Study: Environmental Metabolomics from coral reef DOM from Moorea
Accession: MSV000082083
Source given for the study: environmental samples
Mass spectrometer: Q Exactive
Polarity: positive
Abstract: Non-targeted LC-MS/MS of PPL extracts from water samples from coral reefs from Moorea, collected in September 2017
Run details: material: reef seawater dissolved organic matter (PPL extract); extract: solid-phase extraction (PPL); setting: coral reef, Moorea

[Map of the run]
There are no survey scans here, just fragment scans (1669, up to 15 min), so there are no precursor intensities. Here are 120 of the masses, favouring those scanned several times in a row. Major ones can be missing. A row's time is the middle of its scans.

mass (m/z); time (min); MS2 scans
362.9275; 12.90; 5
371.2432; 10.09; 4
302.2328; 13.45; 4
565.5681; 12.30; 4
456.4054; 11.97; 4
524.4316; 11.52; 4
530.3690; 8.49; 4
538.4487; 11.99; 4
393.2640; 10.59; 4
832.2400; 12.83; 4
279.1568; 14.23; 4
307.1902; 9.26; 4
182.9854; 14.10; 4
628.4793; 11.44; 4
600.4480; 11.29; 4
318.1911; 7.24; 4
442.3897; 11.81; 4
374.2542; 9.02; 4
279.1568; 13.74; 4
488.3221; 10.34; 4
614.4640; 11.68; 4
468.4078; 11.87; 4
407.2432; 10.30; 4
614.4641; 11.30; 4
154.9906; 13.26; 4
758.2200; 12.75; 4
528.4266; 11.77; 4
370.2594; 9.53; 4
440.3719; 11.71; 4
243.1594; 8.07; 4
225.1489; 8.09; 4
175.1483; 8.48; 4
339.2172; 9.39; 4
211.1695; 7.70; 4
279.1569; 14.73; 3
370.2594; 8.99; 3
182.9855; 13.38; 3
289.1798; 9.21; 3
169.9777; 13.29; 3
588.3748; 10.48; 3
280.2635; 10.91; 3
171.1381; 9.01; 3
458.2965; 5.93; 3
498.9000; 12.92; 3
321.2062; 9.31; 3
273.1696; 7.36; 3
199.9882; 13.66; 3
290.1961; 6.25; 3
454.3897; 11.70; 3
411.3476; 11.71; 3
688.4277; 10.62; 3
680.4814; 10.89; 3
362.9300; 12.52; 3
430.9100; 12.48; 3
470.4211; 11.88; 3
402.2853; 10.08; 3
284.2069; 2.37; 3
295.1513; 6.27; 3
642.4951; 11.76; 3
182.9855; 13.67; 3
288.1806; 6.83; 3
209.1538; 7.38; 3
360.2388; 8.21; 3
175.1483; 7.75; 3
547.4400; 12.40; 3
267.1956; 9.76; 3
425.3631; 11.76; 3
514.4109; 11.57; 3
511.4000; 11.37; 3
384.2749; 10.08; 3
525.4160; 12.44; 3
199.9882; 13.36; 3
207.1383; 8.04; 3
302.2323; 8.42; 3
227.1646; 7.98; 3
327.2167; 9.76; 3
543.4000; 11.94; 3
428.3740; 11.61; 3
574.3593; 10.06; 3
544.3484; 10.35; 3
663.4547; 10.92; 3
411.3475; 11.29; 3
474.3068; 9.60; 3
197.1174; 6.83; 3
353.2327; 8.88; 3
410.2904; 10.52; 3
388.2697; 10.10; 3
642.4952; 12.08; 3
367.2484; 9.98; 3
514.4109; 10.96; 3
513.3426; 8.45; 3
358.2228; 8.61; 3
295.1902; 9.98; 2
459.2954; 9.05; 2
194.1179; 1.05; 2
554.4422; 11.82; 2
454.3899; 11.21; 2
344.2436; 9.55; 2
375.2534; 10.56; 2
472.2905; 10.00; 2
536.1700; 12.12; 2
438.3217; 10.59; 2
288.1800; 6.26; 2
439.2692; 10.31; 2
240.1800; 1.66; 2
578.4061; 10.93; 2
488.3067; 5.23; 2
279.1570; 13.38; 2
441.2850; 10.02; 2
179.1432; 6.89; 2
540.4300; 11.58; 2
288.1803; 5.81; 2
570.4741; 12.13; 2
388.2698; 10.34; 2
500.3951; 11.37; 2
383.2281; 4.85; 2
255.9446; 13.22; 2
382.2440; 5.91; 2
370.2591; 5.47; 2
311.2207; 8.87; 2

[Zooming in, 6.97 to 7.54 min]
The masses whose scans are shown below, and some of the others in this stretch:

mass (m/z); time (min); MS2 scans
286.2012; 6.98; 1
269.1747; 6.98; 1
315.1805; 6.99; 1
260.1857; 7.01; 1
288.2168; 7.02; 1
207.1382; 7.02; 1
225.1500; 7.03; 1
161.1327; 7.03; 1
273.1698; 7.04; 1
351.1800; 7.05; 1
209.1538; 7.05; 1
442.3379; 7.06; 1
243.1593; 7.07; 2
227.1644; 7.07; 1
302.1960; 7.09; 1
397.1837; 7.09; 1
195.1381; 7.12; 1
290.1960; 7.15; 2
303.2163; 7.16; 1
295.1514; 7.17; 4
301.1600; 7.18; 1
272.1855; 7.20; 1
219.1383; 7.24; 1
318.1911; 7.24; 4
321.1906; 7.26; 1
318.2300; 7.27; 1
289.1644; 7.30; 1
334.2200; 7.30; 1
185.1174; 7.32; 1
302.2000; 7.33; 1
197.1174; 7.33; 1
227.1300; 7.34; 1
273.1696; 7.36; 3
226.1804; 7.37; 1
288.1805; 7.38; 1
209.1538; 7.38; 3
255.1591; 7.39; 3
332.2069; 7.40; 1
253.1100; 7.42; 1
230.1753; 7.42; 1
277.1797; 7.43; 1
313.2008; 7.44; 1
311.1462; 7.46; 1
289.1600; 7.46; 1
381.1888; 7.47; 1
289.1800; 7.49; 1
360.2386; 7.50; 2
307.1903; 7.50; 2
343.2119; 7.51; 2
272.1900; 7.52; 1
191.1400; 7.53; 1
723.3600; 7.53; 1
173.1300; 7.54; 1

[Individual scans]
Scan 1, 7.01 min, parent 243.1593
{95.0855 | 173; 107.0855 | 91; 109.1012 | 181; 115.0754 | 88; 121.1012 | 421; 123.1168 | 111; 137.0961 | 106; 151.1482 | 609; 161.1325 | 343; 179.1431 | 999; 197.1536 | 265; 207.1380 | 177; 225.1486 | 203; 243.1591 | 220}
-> Ion formula C13H23O4+; adduct and structure open.
Fragment ions:
- m/z 95.0855 C7H11+
- m/z 107.0855 C8H11+
- m/z 109.1012 C8H13+
- m/z 115.0754 C6H11O2+
- m/z 137.0961 C9H13O+
- m/z 151.1482 C11H19+ loss of C2H4O4
- m/z 161.1325 C12H17+
- m/z 179.1431 C12H19O+ loss of CH2O2 + H2O
- m/z 197.1536 C12H21O2+ loss of CH2O2
- m/z 207.1380 C13H19O2+ loss of 2 H2O
- m/z 225.1486 C13H21O3+ loss of H2O
- m/z 243.1591 C13H23O4+ (precursor)

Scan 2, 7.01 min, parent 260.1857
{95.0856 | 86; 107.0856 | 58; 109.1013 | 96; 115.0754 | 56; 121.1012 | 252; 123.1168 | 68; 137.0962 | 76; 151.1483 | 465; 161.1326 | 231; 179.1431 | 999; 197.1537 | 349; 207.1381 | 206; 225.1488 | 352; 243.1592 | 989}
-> Ion formula C13H26NO4+; adduct and structure open.
Fragment ions:
- m/z 95.0856 C7H11+
- m/z 107.0856 C8H11+
- m/z 109.1013 C8H13+
- m/z 115.0754 C6H11O2+
- m/z 137.0962 C9H13O+
- m/z 151.1483 C11H19+
- m/z 161.1326 C12H17+
- m/z 179.1431 C12H19O+
- m/z 197.1537 C12H21O2+ loss of CH5NO2
- m/z 207.1381 C13H19O2+ loss of 2 H2O + NH3
- m/z 225.1488 C13H21O3+ loss of H2O + NH3
- m/z 243.1592 C13H23O4+ loss of NH3

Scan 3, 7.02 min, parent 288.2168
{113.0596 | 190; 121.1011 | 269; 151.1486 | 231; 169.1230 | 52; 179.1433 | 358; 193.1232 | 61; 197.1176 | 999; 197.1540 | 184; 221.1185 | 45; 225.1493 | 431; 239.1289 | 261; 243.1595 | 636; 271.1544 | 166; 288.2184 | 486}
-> Ion formula probably C15H30NO4+.
Fragment ions:
- m/z 113.0596 C6H9O2+
- m/z 151.1486 C11H19+
- m/z 169.1230 C10H17O2+
- m/z 179.1433 C12H19O+
- m/z 193.1232 C12H17O2+
- m/z 197.1540 C12H21O2+ loss of C3H9NO2
- m/z 225.1493 C13H21O3+
- m/z 243.1595 C13H23O4+ loss of C2H7N
- m/z 288.2184 C15H30NO4+ (precursor)

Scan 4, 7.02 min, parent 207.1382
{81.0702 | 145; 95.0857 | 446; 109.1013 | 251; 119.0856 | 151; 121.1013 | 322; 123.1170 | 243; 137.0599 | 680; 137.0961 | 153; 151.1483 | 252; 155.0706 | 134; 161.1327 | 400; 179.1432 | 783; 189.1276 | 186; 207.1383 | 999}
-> Ion formula C13H19O2+; adduct and structure open.
Fragment ions:
- m/z 81.0702 C6H9+
- m/z 95.0857 C7H11+
- m/z 109.1013 C8H13+ loss of C5H6O2
- m/z 119.0856 C9H11+ loss of C4H8O2
- m/z 137.0599 C8H9O2+ loss of C5H10
- m/z 137.0961 C9H13O+ loss of C4H6O
- m/z 151.1483 C11H19+ loss of C2O2
- m/z 161.1327 C12H17+ loss of CH2O2
- m/z 179.1432 C12H19O+ loss of CO
- m/z 189.1276 C13H17O+ loss of H2O
- m/z 207.1383 C13H19O2+ (precursor)

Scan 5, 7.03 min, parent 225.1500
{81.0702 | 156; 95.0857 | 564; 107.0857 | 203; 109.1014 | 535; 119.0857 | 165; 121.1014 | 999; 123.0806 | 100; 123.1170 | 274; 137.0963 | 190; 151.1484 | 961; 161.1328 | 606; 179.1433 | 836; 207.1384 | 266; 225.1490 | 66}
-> Likely formula C13H20O3 ([M+H]+, ion C13H21O3+).
Fragment ions:
- m/z 81.0702 C6H9+
- m/z 95.0857 C7H11+
- m/z 107.0857 C8H11+
- m/z 109.1014 C8H13+
- m/z 119.0857 C9H11+
- m/z 123.0806 C8H11O+
- m/z 137.0963 C9H13O+ loss of C4H8O2
- m/z 151.1484 C11H19+ loss of C2H2O3
- m/z 161.1328 C12H17+ loss of CH2O2 + H2O
- m/z 179.1433 C12H19O+ loss of CH2O2
- m/z 207.1384 C13H19O2+ loss of H2O
- m/z 225.1490 C13H21O3+ (precursor)

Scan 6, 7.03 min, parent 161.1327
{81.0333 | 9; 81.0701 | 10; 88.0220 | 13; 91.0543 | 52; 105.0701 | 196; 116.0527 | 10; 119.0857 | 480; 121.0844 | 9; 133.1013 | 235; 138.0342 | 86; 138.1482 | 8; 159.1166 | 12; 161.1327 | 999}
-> Ion formula C12H17+; adduct and structure open.
Fragment ions:
- m/z 91.0543 C7H7+ loss of C5H10
- m/z 105.0701 C8H9+ loss of C4H8
- m/z 119.0857 C9H11+ loss of C3H6
- m/z 133.1013 C10H13+ loss of C2H4
- m/z 161.1327 C12H17+ (precursor)

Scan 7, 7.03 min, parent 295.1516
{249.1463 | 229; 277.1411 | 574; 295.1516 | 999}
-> Ion formula probably C14H24NaO5+. Another ion of the same compound would help confirm this.
Fragment ions:
- m/z 249.1463 C13H22NaO3+ loss of CH2O2
- m/z 277.1411 C14H22NaO4+ loss of H2O
- m/z 295.1516 C14H24NaO5+ (precursor)

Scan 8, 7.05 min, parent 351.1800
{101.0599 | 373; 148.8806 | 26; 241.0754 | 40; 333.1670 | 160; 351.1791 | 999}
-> Ion formula probably C19H27O6+. Another ion of the same compound would help confirm this.
Fragment ions:
- m/z 101.0599 C5H9O2+
- m/z 351.1791 C19H27O6+ (precursor)

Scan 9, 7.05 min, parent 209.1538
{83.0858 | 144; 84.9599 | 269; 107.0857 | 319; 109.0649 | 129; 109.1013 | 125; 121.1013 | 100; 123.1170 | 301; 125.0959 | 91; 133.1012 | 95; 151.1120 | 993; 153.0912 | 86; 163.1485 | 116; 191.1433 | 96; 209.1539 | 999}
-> Ion formula C13H21O2+; adduct and structure open.
Fragment ions:
- m/z 83.0858 C6H11+
- m/z 107.0857 C8H11+
- m/z 109.0649 C7H9O+
- m/z 109.1013 C8H13+
- m/z 125.0959 C8H13O+ loss of C5H8O
- m/z 133.1012 C10H13+ loss of C3H8O2
- m/z 153.0912 C9H13O2+ loss of C4H8
- m/z 163.1485 C12H19+ loss of CH2O2
- m/z 191.1433 C13H19O+ loss of H2O
- m/z 209.1539 C13H21O2+ (precursor)

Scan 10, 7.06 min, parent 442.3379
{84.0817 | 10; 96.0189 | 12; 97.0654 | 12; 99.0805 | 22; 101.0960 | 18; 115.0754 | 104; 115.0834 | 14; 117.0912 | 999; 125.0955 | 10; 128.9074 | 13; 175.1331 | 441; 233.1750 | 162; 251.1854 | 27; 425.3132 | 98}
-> Likely PPG (7), CC(O)COC(C)COC(C)COC(C)COC(C)COC(C)COC(C)CO (C21H44O8, [M+NH4]+). Likely class: Organooxygen compounds.
Candidates for C21H44O8 [M+NH4]+, with the chance of each:
- PPG (7), CC(O)COC(C)COC(C)COC(C)COC(C)COC(C)COC(C)CO (0.76)
- CC(O)COCC(C)OCC(C)OCC(C)OCC(C)OCC(C)OCC(C)O (0.04)
- not listed (0.20)
Fragment ions:
- m/z 115.0754 C6H11O2+
- m/z 117.0912 C6H13O2+
- m/z 175.1331 C9H19O3+
- m/z 233.1750 C12H25O4+
- m/z 425.3132 C21H45O8+ loss of NH3

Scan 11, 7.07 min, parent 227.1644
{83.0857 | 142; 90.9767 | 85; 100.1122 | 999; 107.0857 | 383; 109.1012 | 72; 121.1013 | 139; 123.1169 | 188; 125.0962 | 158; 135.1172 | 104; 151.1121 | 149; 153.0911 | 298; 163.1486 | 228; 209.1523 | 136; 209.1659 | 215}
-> Likely formula C13H22O3 ([M+H]+, ion C13H23O3+).
Fragment ions:
- m/z 83.0857 C6H11+
- m/z 107.0857 C8H11+
- m/z 109.1012 C8H13+
- m/z 125.0962 C8H13O+
- m/z 153.0911 C9H13O2+ loss of C4H10O
- m/z 163.1486 C12H19+ loss of CH2O2 + H2O

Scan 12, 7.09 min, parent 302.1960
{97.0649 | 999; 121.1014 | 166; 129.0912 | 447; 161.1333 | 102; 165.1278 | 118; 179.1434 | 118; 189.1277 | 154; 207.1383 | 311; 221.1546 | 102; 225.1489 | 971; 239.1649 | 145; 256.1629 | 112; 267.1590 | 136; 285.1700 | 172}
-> Ion formula C15H28NO5+; adduct and structure open.
Fragment ions:
- m/z 97.0649 C6H9O+
- m/z 129.0912 C7H13O2+
- m/z 161.1333 C12H17+
- m/z 165.1278 C11H17O+
- m/z 179.1434 C12H19O+
- m/z 189.1277 C13H17O+
- m/z 207.1383 C13H19O2+
- m/z 221.1546 C14H21O2+
- m/z 225.1489 C13H21O3+ loss of C2H7NO2
- m/z 239.1649 C14H23O3+ loss of CH5NO2
- m/z 267.1590 C15H23O4+ loss of H2O + NH3
- m/z 285.1700 C15H25O5+ loss of NH3

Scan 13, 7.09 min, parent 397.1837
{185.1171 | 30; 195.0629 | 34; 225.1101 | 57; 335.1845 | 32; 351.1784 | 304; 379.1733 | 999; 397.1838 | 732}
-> Ion formula C18H30NaO8+; adduct and structure open.
Fragment ions:
- m/z 225.1101 C10H18NaO4+
- m/z 351.1784 C17H28NaO6+ loss of CH2O2
- m/z 379.1733 C18H28NaO7+ loss of H2O
- m/z 397.1838 C18H30NaO8+ (precursor)

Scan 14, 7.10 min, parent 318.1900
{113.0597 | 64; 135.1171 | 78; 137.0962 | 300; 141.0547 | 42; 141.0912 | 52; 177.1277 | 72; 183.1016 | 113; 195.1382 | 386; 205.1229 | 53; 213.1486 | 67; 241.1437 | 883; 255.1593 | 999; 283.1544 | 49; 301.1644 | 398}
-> Likely formula C15H24O6 ([M+NH4]+, ion C15H28NO6+).
Fragment ions:
- m/z 113.0597 C6H9O2+
- m/z 137.0962 C9H13O+
- m/z 141.0547 C7H9O3+
- m/z 141.0912 C8H13O2+
- m/z 177.1277 C12H17O+
- m/z 183.1016 C10H15O3+
- m/z 195.1382 C12H19O2+
- m/z 205.1229 C13H17O2+
- m/z 213.1486 C12H21O3+
- m/z 241.1437 C13H21O4+ loss of C2H7NO2
- m/z 255.1593 C14H23O4+ loss of CH5NO2
- m/z 283.1544 C15H23O5+ loss of H2O + NH3
- m/z 301.1644 C15H25O6+ loss of NH3

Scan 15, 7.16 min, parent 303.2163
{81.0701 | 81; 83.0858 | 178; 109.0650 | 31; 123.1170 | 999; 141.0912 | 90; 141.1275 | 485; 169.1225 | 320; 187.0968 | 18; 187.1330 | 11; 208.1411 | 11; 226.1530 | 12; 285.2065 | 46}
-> Likely formula C16H30O5 ([M+H]+, ion C16H31O5+).
Fragment ions:
- m/z 81.0701 C6H9+
- m/z 83.0858 C6H11+
- m/z 141.0912 C8H13O2+
- m/z 141.1275 C9H17O+
- m/z 169.1225 C10H17O2+
- m/z 285.2065 C16H29O4+ loss of H2O

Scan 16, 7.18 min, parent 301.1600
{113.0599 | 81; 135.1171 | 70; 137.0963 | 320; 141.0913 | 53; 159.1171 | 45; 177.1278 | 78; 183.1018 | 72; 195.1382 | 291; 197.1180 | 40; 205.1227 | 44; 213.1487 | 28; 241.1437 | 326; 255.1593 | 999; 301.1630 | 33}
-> Fragments with one fitting formula: 141.0913 C8H13O2+, 137.0963 C9H13O+, 113.0599 C6H9O2+.

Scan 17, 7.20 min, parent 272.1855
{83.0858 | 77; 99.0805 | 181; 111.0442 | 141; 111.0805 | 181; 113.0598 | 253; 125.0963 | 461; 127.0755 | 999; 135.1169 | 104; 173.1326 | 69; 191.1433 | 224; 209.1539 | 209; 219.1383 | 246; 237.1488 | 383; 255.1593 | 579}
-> Likely formula C14H22O4 ([M+NH4]+, ion C14H26NO4+).
Fragment ions:
- m/z 83.0858 C6H11+
- m/z 99.0805 C6H11O+
- m/z 111.0442 C6H7O2+
- m/z 111.0805 C7H11O+
- m/z 113.0598 C6H9O2+
- m/z 125.0963 C8H13O+
- m/z 127.0755 C7H11O2+
- m/z 173.1326 C13H17+
- m/z 191.1433 C13H19O+
- m/z 209.1539 C13H21O2+ loss of CH5NO2
- m/z 219.1383 C14H19O2+ loss of 2 H2O + NH3
- m/z 237.1488 C14H21O3+ loss of H2O + NH3
- m/z 255.1593 C14H23O4+ loss of NH3

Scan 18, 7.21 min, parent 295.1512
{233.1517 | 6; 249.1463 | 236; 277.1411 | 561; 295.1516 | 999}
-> Ion formula probably C14H24NaO5+. This scan alone may not settle the call.
Fragment ions:
- m/z 249.1463 C13H22NaO3+ loss of CH2O2
- m/z 277.1411 C14H22NaO4+ loss of H2O
- m/z 295.1516 C14H24NaO5+ (precursor)

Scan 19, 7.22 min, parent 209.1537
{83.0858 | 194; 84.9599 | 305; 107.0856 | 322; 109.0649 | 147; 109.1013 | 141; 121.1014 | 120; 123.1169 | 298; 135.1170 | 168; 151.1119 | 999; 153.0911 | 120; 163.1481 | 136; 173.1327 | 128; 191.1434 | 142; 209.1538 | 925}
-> Likely formula C13H20O2 ([M+H]+, ion C13H21O2+).
Candidates for C13H20O2 [M+H]+, with the chance of each:
- CC(=O)C=CC12OC1(C)CCCC2(C)C (0.05)
- 3,3,5-trimethyl-4-[(E)-3-oxobut-1-enyl]cyclohexan-1-one, CC(=O)C=CC1C(C)CC(=O)CC1(C)C (0.05)
- not listed (0.90)
Fragment ions:
- m/z 83.0858 C6H11+
- m/z 107.0856 C8H11+
- m/z 109.0649 C7H9O+
- m/z 109.1013 C8H13+
- m/z 153.0911 C9H13O2+ loss of C4H8
- m/z 163.1481 C12H19+ loss of CH2O2
- m/z 173.1327 C13H17+ loss of 2 H2O
- m/z 191.1434 C13H19O+ loss of H2O
- m/z 209.1538 C13H21O2+ (precursor)

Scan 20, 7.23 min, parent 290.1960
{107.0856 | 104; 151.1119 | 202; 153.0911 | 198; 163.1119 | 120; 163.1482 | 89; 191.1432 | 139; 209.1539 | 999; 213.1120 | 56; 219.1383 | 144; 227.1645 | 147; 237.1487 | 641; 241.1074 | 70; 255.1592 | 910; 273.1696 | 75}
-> Likely formula C14H24O5 ([M+NH4]+, ion C14H28NO5+).
Fragment ions:
- m/z 107.0856 C8H11+
- m/z 153.0911 C9H13O2+
- m/z 163.1119 C11H15O+
- m/z 163.1482 C12H19+
- m/z 191.1432 C13H19O+
- m/z 209.1539 C13H21O2+
- m/z 213.1120 C11H17O4+
- m/z 219.1383 C14H19O2+
- m/z 227.1645 C13H23O3+ loss of CH5NO2
- m/z 237.1487 C14H21O3+ loss of 2 H2O + NH3
- m/z 255.1592 C14H23O4+ loss of H2O + NH3
- m/z 273.1696 C14H25O5+ loss of NH3

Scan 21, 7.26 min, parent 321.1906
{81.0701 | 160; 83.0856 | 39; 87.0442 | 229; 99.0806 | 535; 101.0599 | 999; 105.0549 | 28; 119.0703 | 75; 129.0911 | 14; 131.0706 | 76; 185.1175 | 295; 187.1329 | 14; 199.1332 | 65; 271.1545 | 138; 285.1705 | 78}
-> Ion formula probably C15H29O7+. Another ion of the same compound would help confirm this.
Fragment ions:
- m/z 81.0701 C6H9+
- m/z 87.0442 C4H7O2+
- m/z 99.0806 C6H11O+
- m/z 101.0599 C5H9O2+
- m/z 119.0703 C5H11O3+
- m/z 131.0706 C6H11O3+
- m/z 185.1175 C10H17O3+
- m/z 199.1332 C11H19O3+
- m/z 271.1545 C14H23O5+
- m/z 285.1705 C15H25O5+ loss of 2 H2O

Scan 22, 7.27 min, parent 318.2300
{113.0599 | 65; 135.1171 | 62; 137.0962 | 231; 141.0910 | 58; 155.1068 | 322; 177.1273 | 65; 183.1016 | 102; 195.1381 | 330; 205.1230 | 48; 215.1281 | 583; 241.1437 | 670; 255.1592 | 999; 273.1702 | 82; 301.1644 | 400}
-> Fragments with one fitting formula: 113.0599 C6H9O2+.

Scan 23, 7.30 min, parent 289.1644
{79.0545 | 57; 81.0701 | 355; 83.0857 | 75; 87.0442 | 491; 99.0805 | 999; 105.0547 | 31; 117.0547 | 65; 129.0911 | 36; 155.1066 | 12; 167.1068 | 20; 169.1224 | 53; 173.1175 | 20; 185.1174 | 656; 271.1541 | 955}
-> Likely formula C14H24O6 ([M+H]+, ion C14H25O6+). Likely class: Carboxylic acids and derivatives.
Fragment ions:
- m/z 79.0545 C6H7+
- m/z 81.0701 C6H9+
- m/z 83.0857 C6H11+
- m/z 87.0442 C4H7O2+
- m/z 99.0805 C6H11O+
- m/z 117.0547 C5H9O3+
- m/z 169.1224 C10H17O2+
- m/z 185.1174 C10H17O3+
- m/z 271.1541 C14H23O5+ loss of H2O

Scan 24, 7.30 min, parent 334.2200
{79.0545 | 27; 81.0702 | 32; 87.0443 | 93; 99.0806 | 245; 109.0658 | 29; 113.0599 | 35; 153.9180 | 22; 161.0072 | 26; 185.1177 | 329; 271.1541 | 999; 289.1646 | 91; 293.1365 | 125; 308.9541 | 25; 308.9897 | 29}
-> Fragments with one fitting formula: 99.0806 C6H11O+, 87.0443 C4H7O2+.

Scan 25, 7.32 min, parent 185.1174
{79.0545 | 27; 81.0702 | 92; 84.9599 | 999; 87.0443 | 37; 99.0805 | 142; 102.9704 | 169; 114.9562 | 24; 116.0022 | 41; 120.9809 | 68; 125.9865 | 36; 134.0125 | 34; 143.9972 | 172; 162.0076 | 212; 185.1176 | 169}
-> Ion formula probably C10H17O3+. Another ion of the same compound would help confirm this. Some main peaks are unassigned, so the spectrum may be mixed.

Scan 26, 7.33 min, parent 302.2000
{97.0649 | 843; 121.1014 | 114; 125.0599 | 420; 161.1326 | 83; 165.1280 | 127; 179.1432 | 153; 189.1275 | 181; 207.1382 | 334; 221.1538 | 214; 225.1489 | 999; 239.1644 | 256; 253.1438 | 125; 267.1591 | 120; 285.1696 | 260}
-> Fragments with one fitting formula: 165.1280 C11H17O+, 97.0649 C6H9O+.

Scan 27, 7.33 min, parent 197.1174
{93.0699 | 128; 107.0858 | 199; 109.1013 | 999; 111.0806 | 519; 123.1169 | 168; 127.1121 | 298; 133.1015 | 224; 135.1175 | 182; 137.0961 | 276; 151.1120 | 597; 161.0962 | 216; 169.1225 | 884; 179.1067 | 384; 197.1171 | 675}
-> Ion formula C11H17O3+; adduct and structure open.
Fragment ions:
- m/z 93.0699 C7H9+
- m/z 107.0858 C8H11+ loss of C3H6O3
- m/z 109.1013 C8H13+ loss of C3H4O3
- m/z 111.0806 C7H11O+ loss of C4H6O2
- m/z 127.1121 C8H15O+ loss of C3H2O2
- m/z 133.1015 C10H13+ loss of CH2O2 + H2O
- m/z 137.0961 C9H13O+ loss of C2H4O2
- m/z 161.0962 C11H13O+ loss of 2 H2O
- m/z 169.1225 C10H17O2+ loss of CO
- m/z 179.1067 C11H15O2+ loss of H2O
- m/z 197.1171 C11H17O3+ (precursor)

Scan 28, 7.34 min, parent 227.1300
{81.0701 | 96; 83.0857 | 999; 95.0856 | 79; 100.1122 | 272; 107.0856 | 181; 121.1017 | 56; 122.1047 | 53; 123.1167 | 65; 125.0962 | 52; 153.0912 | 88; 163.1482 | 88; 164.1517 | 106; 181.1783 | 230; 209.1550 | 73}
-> Fragments with one fitting formula: 163.1482 C12H19+, 107.0856 C8H11+, 100.1122 C6H14N+, 95.0856 C7H11+, 83.0857 C6H11+, 81.0701 C6H9+.

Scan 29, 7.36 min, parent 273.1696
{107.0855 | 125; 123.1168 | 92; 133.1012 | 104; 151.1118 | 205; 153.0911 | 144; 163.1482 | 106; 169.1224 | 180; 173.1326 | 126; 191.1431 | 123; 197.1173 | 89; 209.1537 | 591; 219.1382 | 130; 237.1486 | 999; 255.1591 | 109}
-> Likely formula C14H24O5 ([M+H]+, ion C14H25O5+).
Fragment ions:
- m/z 107.0855 C8H11+
- m/z 133.1012 C10H13+
- m/z 153.0911 C9H13O2+
- m/z 163.1482 C12H19+
- m/z 169.1224 C10H17O2+
- m/z 173.1326 C13H17+
- m/z 191.1431 C13H19O+
- m/z 197.1173 C11H17O3+ loss of C3H8O2
- m/z 209.1537 C13H21O2+ loss of CH2O2 + H2O
- m/z 219.1382 C14H19O2+ loss of 3 H2O
- m/z 237.1486 C14H21O3+ loss of 2 H2O
- m/z 255.1591 C14H23O4+ loss of H2O

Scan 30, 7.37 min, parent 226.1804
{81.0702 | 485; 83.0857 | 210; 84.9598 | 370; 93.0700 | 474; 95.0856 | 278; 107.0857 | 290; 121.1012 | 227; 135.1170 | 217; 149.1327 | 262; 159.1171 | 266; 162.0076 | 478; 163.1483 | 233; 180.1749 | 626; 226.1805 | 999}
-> Comes out with scan 19, and the two masses fit one molecule, C13H20O2, as [M+H]+ there and [M+NH4]+ here. The ion is then C13H24NO2+.
Candidates, with the chance of each:
- 13-amino-13-oxotridecanoic acid, NC(=O)CCCCCCCCCCCC(=O)O as [M+H-H2O]+ (in silico) (0.07)
- 12-cyanododecanoic acid, N#CCCCCCCCCCCCC(=O)O as [M+H]+ (0.04)
- not listed (0.89)
Fragment ions:
- m/z 81.0702 C6H9+
- m/z 83.0857 C6H11+
- m/z 93.0700 C7H9+
- m/z 95.0856 C7H11+
- m/z 107.0857 C8H11+
- m/z 149.1327 C11H17+ loss of C2H7NO2
- m/z 159.1171 C12H15+
- m/z 163.1483 C12H19+ loss of CH5NO2
- m/z 180.1749 C12H22N+ loss of CH2O2
- m/z 226.1805 C13H24NO2+ (precursor)

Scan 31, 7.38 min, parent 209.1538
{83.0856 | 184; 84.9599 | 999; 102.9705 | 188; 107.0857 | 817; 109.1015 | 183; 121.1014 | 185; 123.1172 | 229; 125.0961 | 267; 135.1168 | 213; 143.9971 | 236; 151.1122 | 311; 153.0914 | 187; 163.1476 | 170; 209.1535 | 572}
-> Ion formula C13H21O2+; adduct and structure open.
Fragment ions:
- m/z 83.0856 C6H11+
- m/z 107.0857 C8H11+
- m/z 109.1015 C8H13+
- m/z 125.0961 C8H13O+ loss of C5H8O
- m/z 153.0914 C9H13O2+ loss of C4H8
- m/z 163.1476 C12H19+ loss of CH2O2
- m/z 209.1535 C13H21O2+ (precursor)

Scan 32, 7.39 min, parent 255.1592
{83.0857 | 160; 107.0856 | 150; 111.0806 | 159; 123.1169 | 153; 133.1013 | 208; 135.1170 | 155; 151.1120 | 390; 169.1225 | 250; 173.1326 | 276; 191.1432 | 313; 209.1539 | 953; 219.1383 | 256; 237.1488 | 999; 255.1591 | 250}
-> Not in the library, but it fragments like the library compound (CC(C(=O)O)=C1CCC2(C)CCC(O)C(C)C2C1=O) offset by -12.0000 = -C. Formula C14H22O4, [M+H]+. The formula is firmer than the structure.
Fragment ions:
- m/z 83.0857 C6H11+
- m/z 107.0856 C8H11+
- m/z 111.0806 C7H11O+
- m/z 133.1013 C10H13+
- m/z 173.1326 C13H17+
- m/z 191.1432 C13H19O+ loss of CH2O2 + H2O
- m/z 209.1539 C13H21O2+ loss of CH2O2
- m/z 219.1383 C14H19O2+ loss of 2 H2O
- m/z 237.1488 C14H21O3+ loss of H2O
- m/z 255.1591 C14H23O4+ (precursor)

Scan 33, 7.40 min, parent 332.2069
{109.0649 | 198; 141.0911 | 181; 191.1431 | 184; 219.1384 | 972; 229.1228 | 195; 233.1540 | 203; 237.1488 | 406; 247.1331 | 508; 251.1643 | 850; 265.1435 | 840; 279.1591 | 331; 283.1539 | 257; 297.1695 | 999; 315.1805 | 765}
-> Likely formula C16H26O6 ([M+NH4]+, ion C16H30NO6+).
Fragment ions:
- m/z 109.0649 C7H9O+
- m/z 141.0911 C8H13O2+
- m/z 191.1431 C13H19O+
- m/z 219.1384 C14H19O2+
- m/z 229.1228 C15H17O2+
- m/z 233.1540 C15H21O2+
- m/z 237.1488 C14H21O3+
- m/z 247.1331 C15H19O3+
- m/z 251.1643 C15H23O3+
- m/z 265.1435 C15H21O4+
- m/z 279.1591 C16H23O4+ loss of 2 H2O + NH3
- m/z 283.1539 C15H23O5+
- m/z 297.1695 C16H25O5+ loss of H2O + NH3
- m/z 315.1805 C16H27O6+ loss of NH3

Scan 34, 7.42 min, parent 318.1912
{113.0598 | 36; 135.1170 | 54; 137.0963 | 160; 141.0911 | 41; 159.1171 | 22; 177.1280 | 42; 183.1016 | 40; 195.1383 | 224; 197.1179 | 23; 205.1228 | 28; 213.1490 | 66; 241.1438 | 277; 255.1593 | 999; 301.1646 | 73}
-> Ion formula C15H28NO6+; adduct and structure open.
Fragment ions:
- m/z 137.0963 C9H13O+
- m/z 141.0911 C8H13O2+
- m/z 177.1280 C12H17O+
- m/z 183.1016 C10H15O3+
- m/z 195.1383 C12H19O2+
- m/z 213.1490 C12H21O3+
- m/z 241.1438 C13H21O4+ loss of C2H7NO2
- m/z 255.1593 C14H23O4+ loss of CH5NO2
- m/z 301.1646 C15H25O6+ loss of NH3

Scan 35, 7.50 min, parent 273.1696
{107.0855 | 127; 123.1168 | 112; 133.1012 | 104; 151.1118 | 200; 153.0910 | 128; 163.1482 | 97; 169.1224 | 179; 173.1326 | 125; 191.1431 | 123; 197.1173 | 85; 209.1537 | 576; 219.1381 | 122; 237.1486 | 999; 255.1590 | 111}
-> Likely formula C14H24O5 ([M+H]+, ion C14H25O5+).
Fragment ions:
- m/z 107.0855 C8H11+
- m/z 133.1012 C10H13+
- m/z 153.0910 C9H13O2+
- m/z 163.1482 C12H19+
- m/z 169.1224 C10H17O2+
- m/z 173.1326 C13H17+
- m/z 191.1431 C13H19O+
- m/z 197.1173 C11H17O3+ loss of C3H8O2
- m/z 209.1537 C13H21O2+ loss of CH2O2 + H2O
- m/z 219.1381 C14H19O2+ loss of 3 H2O
- m/z 237.1486 C14H21O3+ loss of 2 H2O
- m/z 255.1590 C14H23O4+ loss of H2O

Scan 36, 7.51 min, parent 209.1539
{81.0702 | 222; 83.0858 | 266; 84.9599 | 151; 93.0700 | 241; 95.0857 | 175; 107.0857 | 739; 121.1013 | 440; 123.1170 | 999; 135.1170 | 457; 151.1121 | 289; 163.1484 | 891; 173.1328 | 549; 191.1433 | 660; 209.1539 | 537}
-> Ion formula C13H21O2+; adduct and structure open.
Fragment ions:
- m/z 81.0702 C6H9+
- m/z 83.0858 C6H11+
- m/z 93.0700 C7H9+
- m/z 95.0857 C7H11+
- m/z 107.0857 C8H11+
- m/z 163.1484 C12H19+ loss of CH2O2
- m/z 173.1328 C13H17+ loss of 2 H2O
- m/z 191.1433 C13H19O+ loss of H2O
- m/z 209.1539 C13H21O2+ (precursor)

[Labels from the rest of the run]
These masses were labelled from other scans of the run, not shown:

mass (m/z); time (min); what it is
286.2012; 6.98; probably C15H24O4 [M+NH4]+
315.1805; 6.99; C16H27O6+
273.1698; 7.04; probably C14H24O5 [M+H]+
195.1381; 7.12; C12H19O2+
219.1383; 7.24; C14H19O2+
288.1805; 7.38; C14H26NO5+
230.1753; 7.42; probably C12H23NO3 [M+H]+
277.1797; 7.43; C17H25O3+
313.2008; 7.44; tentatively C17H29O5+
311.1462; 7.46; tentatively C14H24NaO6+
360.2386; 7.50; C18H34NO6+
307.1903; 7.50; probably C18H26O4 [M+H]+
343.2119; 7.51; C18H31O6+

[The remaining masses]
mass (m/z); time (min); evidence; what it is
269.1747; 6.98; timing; probably [M+H]+ of the molecule that gives 286.2012 (C15H24O4)
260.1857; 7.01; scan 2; C13H26NO4+
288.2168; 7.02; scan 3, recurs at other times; tentatively C15H30NO4+ (perhaps background, or a peak's tail)
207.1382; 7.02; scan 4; C13H19O2+
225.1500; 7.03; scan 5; probably C13H20O3 [M+H]+
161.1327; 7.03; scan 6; C12H17+
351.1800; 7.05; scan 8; tentatively C19H27O6+
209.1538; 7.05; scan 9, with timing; probably [M+H-H2O]+ of the molecule that gives 227.1644 (C13H22O3)
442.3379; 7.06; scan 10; likely PPG (7), C21H44O8 [M+NH4]+, usually a lab contaminant
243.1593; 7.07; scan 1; C13H23O4+
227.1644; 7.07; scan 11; probably C13H22O3 [M+H]+
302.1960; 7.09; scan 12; C15H28NO5+
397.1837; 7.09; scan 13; C18H30NaO8+
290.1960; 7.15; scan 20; probably C14H24O5 [M+NH4]+
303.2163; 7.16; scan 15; probably C16H30O5 [M+H]+
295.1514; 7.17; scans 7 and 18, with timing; probably [M+Na]+ of the molecule that gives 290.1960 (C14H24O5)
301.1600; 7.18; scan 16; unlabelled
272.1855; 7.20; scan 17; probably C14H22O4 [M+NH4]+
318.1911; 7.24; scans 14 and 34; probably C15H24O6 [M+NH4]+
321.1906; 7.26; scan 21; tentatively C15H29O7+
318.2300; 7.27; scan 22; unlabelled
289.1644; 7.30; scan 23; probably C14H24O6 [M+H]+
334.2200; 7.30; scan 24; unlabelled
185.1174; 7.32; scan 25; tentatively C10H17O3+ (the spectrum may be mixed)
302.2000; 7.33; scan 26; unlabelled
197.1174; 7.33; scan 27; C11H17O3+
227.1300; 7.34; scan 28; unlabelled
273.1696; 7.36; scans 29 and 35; probably C14H24O5 [M+H]+
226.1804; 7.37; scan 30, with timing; probably [M+NH4]+ of the molecule that gives 209.1538 (C13H20O2)
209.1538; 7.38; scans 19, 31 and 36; probably C13H20O2 [M+H]+
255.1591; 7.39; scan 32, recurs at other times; probably C14H22O4 [M+H]+ (perhaps background, or a peak's tail)
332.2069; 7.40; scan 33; probably C16H26O6 [M+NH4]+
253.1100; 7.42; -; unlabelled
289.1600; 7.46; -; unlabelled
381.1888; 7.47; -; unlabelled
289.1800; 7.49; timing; probably [M+H-H2O]+ of the molecule that gives 307.1903 (C18H26O4)
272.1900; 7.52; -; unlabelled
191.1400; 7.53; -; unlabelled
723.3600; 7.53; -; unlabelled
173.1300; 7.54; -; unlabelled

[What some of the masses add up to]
- At 6.98 min, 2 masses probably come from one molecule, C15H24O4: 286.2012 [M+NH4]+ and 269.1747 [M+H]+.
- At 7.07 min, 2 masses probably come from one molecule, C13H22O3: 227.1644 [M+H]+ and 209.1538 [M+H-H2O]+.
- At 7.15 min, 2 masses probably come from one molecule, C14H24O5: 290.1960 [M+NH4]+ and 295.1514 [M+Na]+.
- At 7.38 min, 2 masses probably come from one molecule, C13H20O2: 209.1538 [M+H]+ and 226.1804 [M+NH4]+.
- At 7.50 min, 2 masses probably come from one molecule, C18H26O4: 307.1903 [M+H]+ and 289.1800 [M+H-H2O]+.